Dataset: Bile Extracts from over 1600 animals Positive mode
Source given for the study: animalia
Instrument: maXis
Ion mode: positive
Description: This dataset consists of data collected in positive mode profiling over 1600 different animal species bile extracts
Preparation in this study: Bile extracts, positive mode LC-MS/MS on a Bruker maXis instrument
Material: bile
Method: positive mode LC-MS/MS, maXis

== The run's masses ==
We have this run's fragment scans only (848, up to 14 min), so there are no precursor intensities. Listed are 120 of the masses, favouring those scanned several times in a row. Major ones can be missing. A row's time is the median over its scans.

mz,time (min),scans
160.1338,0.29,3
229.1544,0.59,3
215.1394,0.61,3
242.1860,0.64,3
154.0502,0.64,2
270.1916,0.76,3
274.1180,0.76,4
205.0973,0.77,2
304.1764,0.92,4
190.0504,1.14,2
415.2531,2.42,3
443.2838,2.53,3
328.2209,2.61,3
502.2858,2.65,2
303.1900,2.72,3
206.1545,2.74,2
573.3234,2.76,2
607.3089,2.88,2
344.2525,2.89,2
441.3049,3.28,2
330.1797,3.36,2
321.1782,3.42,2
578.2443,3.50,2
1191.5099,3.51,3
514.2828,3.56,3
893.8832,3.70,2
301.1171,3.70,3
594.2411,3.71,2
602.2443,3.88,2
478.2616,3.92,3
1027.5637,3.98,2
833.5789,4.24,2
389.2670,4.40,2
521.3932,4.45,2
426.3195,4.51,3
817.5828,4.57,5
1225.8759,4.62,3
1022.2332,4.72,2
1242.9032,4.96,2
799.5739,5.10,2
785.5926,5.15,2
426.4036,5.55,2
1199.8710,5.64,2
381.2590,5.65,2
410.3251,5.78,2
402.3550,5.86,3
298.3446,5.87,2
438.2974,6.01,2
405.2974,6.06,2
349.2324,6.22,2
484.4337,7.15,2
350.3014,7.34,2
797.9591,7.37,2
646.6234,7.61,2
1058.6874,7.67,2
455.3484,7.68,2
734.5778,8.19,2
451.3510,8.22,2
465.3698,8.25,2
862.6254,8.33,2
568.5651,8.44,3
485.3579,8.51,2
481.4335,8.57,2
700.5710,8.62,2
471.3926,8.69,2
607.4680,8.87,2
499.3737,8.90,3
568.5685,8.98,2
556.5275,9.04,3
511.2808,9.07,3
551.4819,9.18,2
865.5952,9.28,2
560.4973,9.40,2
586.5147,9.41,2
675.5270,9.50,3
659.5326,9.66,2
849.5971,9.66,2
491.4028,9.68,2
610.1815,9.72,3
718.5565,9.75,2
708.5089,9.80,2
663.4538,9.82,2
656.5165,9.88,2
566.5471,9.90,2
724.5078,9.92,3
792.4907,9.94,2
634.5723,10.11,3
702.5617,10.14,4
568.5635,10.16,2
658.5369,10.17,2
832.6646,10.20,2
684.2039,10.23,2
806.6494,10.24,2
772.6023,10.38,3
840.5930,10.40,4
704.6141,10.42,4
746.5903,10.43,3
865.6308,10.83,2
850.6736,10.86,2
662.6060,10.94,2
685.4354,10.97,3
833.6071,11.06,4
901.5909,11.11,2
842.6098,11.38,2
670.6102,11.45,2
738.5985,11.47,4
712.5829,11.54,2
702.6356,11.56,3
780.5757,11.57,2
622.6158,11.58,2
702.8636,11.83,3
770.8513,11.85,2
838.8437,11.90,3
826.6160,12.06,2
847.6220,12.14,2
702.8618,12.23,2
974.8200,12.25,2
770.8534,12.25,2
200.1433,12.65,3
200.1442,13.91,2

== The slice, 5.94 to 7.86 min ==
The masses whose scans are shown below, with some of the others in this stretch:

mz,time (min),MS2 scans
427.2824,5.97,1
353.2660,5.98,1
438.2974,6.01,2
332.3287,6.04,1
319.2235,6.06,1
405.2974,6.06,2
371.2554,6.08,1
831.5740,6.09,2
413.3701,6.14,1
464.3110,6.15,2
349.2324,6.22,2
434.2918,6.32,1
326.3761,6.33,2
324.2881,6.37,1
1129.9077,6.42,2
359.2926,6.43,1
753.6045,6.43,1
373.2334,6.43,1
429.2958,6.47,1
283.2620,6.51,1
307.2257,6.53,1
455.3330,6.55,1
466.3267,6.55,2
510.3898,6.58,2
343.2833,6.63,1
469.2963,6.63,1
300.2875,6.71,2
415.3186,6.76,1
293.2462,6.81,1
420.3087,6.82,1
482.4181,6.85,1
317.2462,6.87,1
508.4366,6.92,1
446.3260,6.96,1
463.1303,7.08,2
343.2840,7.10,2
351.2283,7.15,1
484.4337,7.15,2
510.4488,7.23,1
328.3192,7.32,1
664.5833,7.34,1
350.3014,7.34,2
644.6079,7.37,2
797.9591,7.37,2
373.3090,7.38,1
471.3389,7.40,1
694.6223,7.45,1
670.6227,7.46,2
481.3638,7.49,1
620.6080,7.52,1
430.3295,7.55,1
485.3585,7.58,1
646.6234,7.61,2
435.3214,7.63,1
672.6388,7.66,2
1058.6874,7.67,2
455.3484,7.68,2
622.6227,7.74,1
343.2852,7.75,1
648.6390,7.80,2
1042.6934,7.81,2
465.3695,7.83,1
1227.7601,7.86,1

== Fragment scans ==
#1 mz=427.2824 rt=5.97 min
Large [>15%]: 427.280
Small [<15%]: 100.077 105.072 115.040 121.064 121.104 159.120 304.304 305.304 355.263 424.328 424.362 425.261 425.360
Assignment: Composition C25H40NaO4+; not identified further. Another ion of the same compound would help confirm this.

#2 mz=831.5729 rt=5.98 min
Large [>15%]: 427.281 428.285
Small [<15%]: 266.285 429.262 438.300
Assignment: Likely methyl (3alpha)-3-hydroxy-12-oxocholan-24-oate, COC(=O)CCC(C)C1CCC2C3CCC4CC(O)CCC4(C)C3CC(=O)C12C or a close isomer (C25H40O4, [2M+Na]+). (p = 0.77) Class: Steroids and steroid derivatives. Another ion of the same compound would help confirm this.

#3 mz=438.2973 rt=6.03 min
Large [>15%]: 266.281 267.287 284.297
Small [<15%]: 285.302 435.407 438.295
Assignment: Composition C21H45NO6P+; not identified further. This scan alone may not settle the call.

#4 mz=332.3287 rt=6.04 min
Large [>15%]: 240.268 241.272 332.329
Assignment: [M]+ of C23H42N: Benzyl-dimethyl-tetradecylammonium, CCCCCCCCCCCCCC[N+](C)(C)Cc1ccccc1, or an isomer much like it. (p = 0.94) Class: Benzene and substituted derivatives.

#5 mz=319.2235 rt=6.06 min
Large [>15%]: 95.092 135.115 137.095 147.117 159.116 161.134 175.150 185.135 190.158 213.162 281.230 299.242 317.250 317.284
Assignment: Ion formula probably C20H31O3+. This scan alone may not settle the call.

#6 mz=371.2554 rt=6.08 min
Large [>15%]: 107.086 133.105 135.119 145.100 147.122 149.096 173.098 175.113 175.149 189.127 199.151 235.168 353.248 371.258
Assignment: Losses from the precursor: H2O to 353.248. [M+H]+ of C24H34O3, probably 3-oxochola-4,6-dien-24-oate, CC(CCC(=O)O)C1CCC2C3C=CC4=CC(=O)CCC4(C)C3CCC12C. (p = 0.81). Class: Steroids and steroid derivatives.
Structure candidates for C24H34O3 [M+H]+, most likely first: 3-oxochola-4,6-dien-24-oate, CC(CCC(=O)O)C1CCC2C3C=CC4=CC(=O)CCC4(C)C3CCC12C (0.81) | C=CCC1CC2=CC(=O)CCC2(C)C2CCC3(C)C(CC(=O)O)CCC3C12 (0.03) | other (0.16)

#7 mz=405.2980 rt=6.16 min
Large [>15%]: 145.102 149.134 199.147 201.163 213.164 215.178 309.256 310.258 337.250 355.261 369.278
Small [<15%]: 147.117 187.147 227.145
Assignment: Appears at about the same time as scan 2, and together they fit one molecule, C25H40O4, as [2M+Na]+ there and [M+H]+ here. Fragment formulas: 355.261 C24H35O2+, 309.256 C23H33+, 215.178 C16H23+, 213.164 C16H21+, 199.147 C15H19+, 145.102 C11H13+. methyl (3alpha)-3-hydroxy-12-oxocholan-24-oate, C25H40O4, [M+H]+, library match (level 2). SMILES COC(=O)CCC(C)C1CCC2C3CCC4CC(O)CCC4(C)C3CC(=O)C12C

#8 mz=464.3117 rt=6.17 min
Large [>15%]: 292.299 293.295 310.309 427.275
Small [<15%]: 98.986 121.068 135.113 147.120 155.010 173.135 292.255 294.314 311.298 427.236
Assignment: Tentatively the lipid LPE O-18:2 (C23H46NO6P, [M+H]+). (p = 0.61)

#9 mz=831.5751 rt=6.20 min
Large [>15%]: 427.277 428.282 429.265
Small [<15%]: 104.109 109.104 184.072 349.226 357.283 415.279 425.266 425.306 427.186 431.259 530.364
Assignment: Composition C50H80NaO8+; not identified further. Another ion of the same compound would help confirm this. Some main peaks are unassigned, so the spectrum may be mixed.

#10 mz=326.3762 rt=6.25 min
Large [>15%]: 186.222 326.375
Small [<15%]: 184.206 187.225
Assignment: Fragments: 186.222 C12H28N+, 184.206 C12H26N+. [M]+ of C22H48N: Didecyl-dimethylammonium, CCCCCCCCCC[N+](C)(C)CCCCCCCCCC, or an isomer much like it. (p = 0.96) Class: Organonitrogen compounds.

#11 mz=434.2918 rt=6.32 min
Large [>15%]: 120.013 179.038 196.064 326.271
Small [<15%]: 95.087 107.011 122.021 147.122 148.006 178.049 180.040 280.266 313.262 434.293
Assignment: Ion formula probably C22H44NO5S+. (p = 0.62). Class: Carboxylic acids and derivatives.
Structure candidates for C22H43NO5S [M+H]+, most likely first: CCCCCCCCCCCCCCCC(=O)NC(CSCC(O)CO)C(=O)O (0.34) | CCCCCCCCCCCCCCCC(=O)NC(CSC(C)C(O)O)C(=O)O (0.08) | 4-ethylsulfonyl-2-(hexadecanoylamino)butanoic acid, CCCCCCCCCCCCCCCC(=O)NC(CCS(=O)(=O)CC)C(=O)O (0.05) | CCCCCCCCCCCCCCCC(=O)NC(CSC(CO)CO)C(=O)O (0.03) | other (0.50)

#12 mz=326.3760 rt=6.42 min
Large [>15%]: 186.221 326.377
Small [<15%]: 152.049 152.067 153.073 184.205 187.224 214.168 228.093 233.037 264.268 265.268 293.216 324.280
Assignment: Fragments: 186.221 C12H28N+, 184.205 C12H26N+. [M]+ of C22H48N; a weak lead is Didecyl-dimethylammonium, CCCCCCCCCC[N+](C)(C)CCCCCCCCCC or something close to it.

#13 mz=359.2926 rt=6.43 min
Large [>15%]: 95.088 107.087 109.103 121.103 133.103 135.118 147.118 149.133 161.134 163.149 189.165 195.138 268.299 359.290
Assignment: Fragments: 195.138 C12H19O2+, 163.149 C12H19+, 149.133 C11H17+, 135.118 C10H15+, 121.103 C9H13+, 109.103 C8H13+. Composition C24H39O2+; not identified further. (p = 1.00) Class: Steroids and steroid derivatives.

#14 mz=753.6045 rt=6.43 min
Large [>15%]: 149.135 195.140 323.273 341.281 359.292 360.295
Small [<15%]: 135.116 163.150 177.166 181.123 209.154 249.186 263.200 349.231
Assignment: Composition C48H81O6+; not identified further. (p = 1.00) Class: Steroids and steroid derivatives.

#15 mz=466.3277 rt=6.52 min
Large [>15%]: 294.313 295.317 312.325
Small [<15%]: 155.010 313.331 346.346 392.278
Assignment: Fragments: 312.325 C20H42NO+, 155.010 C3H8O5P+. Composition C23H49NO6P+; not identified further.

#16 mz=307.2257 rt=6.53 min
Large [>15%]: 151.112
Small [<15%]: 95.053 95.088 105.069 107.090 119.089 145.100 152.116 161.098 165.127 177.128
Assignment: Fragment formulas: 177.128 C12H17O+, 165.127 C11H17O+, 151.112 C10H15O+, 145.100 C11H13+, 105.069 C8H9+. Composition C19H31O3+; not identified further. (p = 0.99).
Structure candidates for C19H30O3 [M+H]+, most likely first: CCC=CCC1C(=O)C=CC1CCCCCCCC(=O)OC (0.09) | methyl 9-(5-pentylfuran-2-yl)non-8-enoate, CCCCCc1ccc(C=CCCCCCCC(=O)OC)o1 (0.08) | CCCC=CC1=C(CCCCCCCC(=O)OC)C(=O)CC1 (0.06) | other (0.77)

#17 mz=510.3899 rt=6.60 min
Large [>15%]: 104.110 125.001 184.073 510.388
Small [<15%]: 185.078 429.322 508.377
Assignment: Tentatively the lipid LPC O-18:0 (C26H56NO6P, [M+H]+). This scan alone may not settle the call. (p = 0.68)

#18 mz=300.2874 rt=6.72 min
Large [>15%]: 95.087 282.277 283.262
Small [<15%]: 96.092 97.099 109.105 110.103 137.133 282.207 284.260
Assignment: Losses from the precursor: NH3 to 283.262, H2O to 282.277. [M+H]+ of C18H37NO2; a weak lead is Palmitoylethanolamide, CCCCCCCCCCCCCCCC(=O)NCCO or something close to it. This scan alone may not settle the call. (p = 0.67)

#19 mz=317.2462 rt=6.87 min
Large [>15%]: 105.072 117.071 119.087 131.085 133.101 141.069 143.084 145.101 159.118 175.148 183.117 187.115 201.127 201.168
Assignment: Assigned product ions: 145.101 C11H13+, 131.085 C10H11+, 119.087 C9H11+. Composition C21H33O2+; not identified further. (p = 0.99)

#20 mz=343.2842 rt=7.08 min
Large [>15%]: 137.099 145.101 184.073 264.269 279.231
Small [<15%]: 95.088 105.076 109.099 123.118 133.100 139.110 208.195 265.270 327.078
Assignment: Fragments with one fitting formula: 123.118 C9H15+. Formula: undetermined. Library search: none.

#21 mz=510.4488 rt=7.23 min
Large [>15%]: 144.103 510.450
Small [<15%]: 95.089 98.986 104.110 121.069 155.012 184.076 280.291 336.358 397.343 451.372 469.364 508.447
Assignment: Fragments with one fitting formula: 144.103 C7H14NO2+. Formula: undetermined. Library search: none.

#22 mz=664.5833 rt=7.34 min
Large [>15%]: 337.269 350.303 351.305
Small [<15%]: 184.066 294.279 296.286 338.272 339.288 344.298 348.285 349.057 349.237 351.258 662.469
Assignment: Fragment formulas: 348.285 C20H39NNaO2+, 344.298 C23H38NO+, 337.269 C19H38NaO3+. Ion formula probably C39H79NNaO5+. (p = 0.50)

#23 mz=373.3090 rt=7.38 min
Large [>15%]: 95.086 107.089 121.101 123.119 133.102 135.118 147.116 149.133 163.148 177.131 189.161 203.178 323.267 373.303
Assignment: Assigned product ions: 149.133 C11H17+, 135.118 C10H15+. Composition C25H41O2+; not identified further. (p = 1.00). Class: Steroids and steroid derivatives.
Structure candidates, most likely first: COC(=O)CCC(C)C1CCC2C3CCC4CC(O)CCC4(C)C3CCC12C as [M+H-H2O]+ (0.38) | COC(=O)CCC(C)C1CCC2C3CCC4CCCCC4(C)C3=CCC12C as [M+H]+ (0.07) | COC(=O)CCC(C)C1CCC2C3CCC4CCC(O)CC4(C)C3CCC12C as [M+H-H2O]+ (0.03) | CC(CCC(=O)OCO)C1CCC2C3CCC4CCCCC4(C)C3CCC12C as [M+H-H2O]+ (0.03) | COC(=O)CCC(C)C1CCC2C3CCC4(O)CCCCC4(C)C3CCC12C as [M+H-H2O]+ (0.03) | other (0.46)

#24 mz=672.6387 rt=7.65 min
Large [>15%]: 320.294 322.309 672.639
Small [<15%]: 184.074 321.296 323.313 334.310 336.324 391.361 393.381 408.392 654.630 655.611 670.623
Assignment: Candidate ion formulas, none certain: C43H82N3O2+, score 0.51. If right, neutral C43H81N3O2, [M+H]+. If C43H82N3O2+: assigned ions: 655.611 C43H79N2O2+, 391.361 C26H47O2+, 336.324 C22H42NO+, 334.310 C22H40NO+, 322.309 C21H40NO+, 320.294 C21H38NO+. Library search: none.

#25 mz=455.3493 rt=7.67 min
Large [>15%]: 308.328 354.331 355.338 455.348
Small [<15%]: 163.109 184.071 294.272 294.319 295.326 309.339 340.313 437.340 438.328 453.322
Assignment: Losses from the precursor: H2O to 437.340. Formula: undetermined. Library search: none.

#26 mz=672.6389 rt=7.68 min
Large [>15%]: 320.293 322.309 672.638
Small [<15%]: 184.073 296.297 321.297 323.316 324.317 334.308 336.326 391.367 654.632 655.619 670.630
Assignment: Candidate ion formulas, none certain: C43H82N3O2+, score 0.49. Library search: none.

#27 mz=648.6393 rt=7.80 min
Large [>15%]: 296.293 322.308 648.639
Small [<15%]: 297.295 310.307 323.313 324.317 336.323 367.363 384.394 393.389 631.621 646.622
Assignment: Candidate ion formulas, none certain: C41H82N3O2+, score 0.38. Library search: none.

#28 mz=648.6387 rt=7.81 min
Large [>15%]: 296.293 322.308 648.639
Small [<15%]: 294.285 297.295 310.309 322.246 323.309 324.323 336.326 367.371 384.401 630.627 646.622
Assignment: Candidate ion formulas, none certain: C41H82N3O2+, score 0.46. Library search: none.

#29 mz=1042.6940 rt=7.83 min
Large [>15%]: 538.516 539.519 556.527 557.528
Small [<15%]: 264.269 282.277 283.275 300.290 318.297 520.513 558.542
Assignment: Fragments: 300.290 C18H38NO2+, 282.277 C18H36NO+, 264.269 C18H34N+. Ion formula probably C52H100NO19+. Some main peaks are unassigned, so the spectrum may be mixed.

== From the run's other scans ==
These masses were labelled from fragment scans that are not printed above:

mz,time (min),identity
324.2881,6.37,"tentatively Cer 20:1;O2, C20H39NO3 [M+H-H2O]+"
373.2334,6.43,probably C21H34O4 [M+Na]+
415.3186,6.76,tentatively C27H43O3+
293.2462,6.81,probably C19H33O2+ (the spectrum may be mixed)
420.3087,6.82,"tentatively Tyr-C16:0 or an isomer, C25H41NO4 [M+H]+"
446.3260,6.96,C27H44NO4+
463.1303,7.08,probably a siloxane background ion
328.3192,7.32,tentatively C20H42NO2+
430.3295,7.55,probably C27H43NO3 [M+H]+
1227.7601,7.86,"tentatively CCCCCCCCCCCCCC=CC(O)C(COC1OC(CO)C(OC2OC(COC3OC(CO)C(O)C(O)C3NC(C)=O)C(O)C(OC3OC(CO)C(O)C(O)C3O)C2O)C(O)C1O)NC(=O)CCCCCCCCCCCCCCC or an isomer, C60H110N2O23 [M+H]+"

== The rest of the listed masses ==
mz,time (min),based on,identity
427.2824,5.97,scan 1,probably C25H40NaO4+
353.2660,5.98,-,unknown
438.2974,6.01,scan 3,probably C21H45NO6P+
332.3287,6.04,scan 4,"Benzyl-dimethyl-tetradecylammonium or an isomer, C23H42N [M]+, usually a lab contaminant"
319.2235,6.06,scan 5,tentatively C20H31O3+
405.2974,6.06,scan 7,"putatively methyl (3alpha)-3-hydroxy-12-oxocholan-24-oate, C25H40O4 [M+H]+"
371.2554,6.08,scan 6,"likely 3-oxochola-4,6-dien-24-oate, C24H34O3 [M+H]+"
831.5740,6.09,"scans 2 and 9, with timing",probably [2M+Na]+ of the molecule that gives 405.2974 (C25H40O4)
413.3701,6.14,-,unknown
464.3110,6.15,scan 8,"tentatively LPE O-18:2, C23H46NO6P [M+H]+"
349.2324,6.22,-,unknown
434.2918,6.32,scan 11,tentatively C22H44NO5S+
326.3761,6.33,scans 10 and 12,"Didecyl-dimethylammonium or an isomer, C22H48N [M]+, usually a lab contaminant"
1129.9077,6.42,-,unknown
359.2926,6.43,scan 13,C24H39O2+
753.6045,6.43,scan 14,C48H81O6+
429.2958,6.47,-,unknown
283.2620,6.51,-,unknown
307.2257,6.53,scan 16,C19H31O3+
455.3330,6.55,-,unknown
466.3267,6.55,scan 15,probably C23H49NO6P+
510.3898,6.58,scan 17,"tentatively LPC O-18:0, C26H56NO6P [M+H]+"
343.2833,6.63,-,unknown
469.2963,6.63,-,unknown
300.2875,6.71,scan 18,"tentatively Palmitoylethanolamide or an isomer, C18H37NO2 [M+H]+"
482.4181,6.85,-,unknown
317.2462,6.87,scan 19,C21H33O2+
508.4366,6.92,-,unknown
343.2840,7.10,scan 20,unknown
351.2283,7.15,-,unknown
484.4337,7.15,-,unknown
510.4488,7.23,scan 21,unknown
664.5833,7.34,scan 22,tentatively C39H79NNaO5+
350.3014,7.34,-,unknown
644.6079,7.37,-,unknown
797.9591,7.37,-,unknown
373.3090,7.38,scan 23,C25H41O2+
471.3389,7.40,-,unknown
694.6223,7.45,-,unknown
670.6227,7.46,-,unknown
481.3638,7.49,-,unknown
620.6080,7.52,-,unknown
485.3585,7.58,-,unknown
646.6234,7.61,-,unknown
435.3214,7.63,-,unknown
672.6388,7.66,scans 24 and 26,unknown
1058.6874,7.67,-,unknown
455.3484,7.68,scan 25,unknown
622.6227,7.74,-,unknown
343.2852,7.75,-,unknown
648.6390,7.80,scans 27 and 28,unknown
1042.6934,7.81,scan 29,tentatively C52H100NO19+ (the spectrum may be mixed)
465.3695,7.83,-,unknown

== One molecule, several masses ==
- At 6.06 min, 2 masses probably come from one molecule, putatively methyl (3alpha)-3-hydroxy-12-oxocholan-24-oate (C25H40O4): 405.2974 [M+H]+ and 831.5740 [2M+Na]+.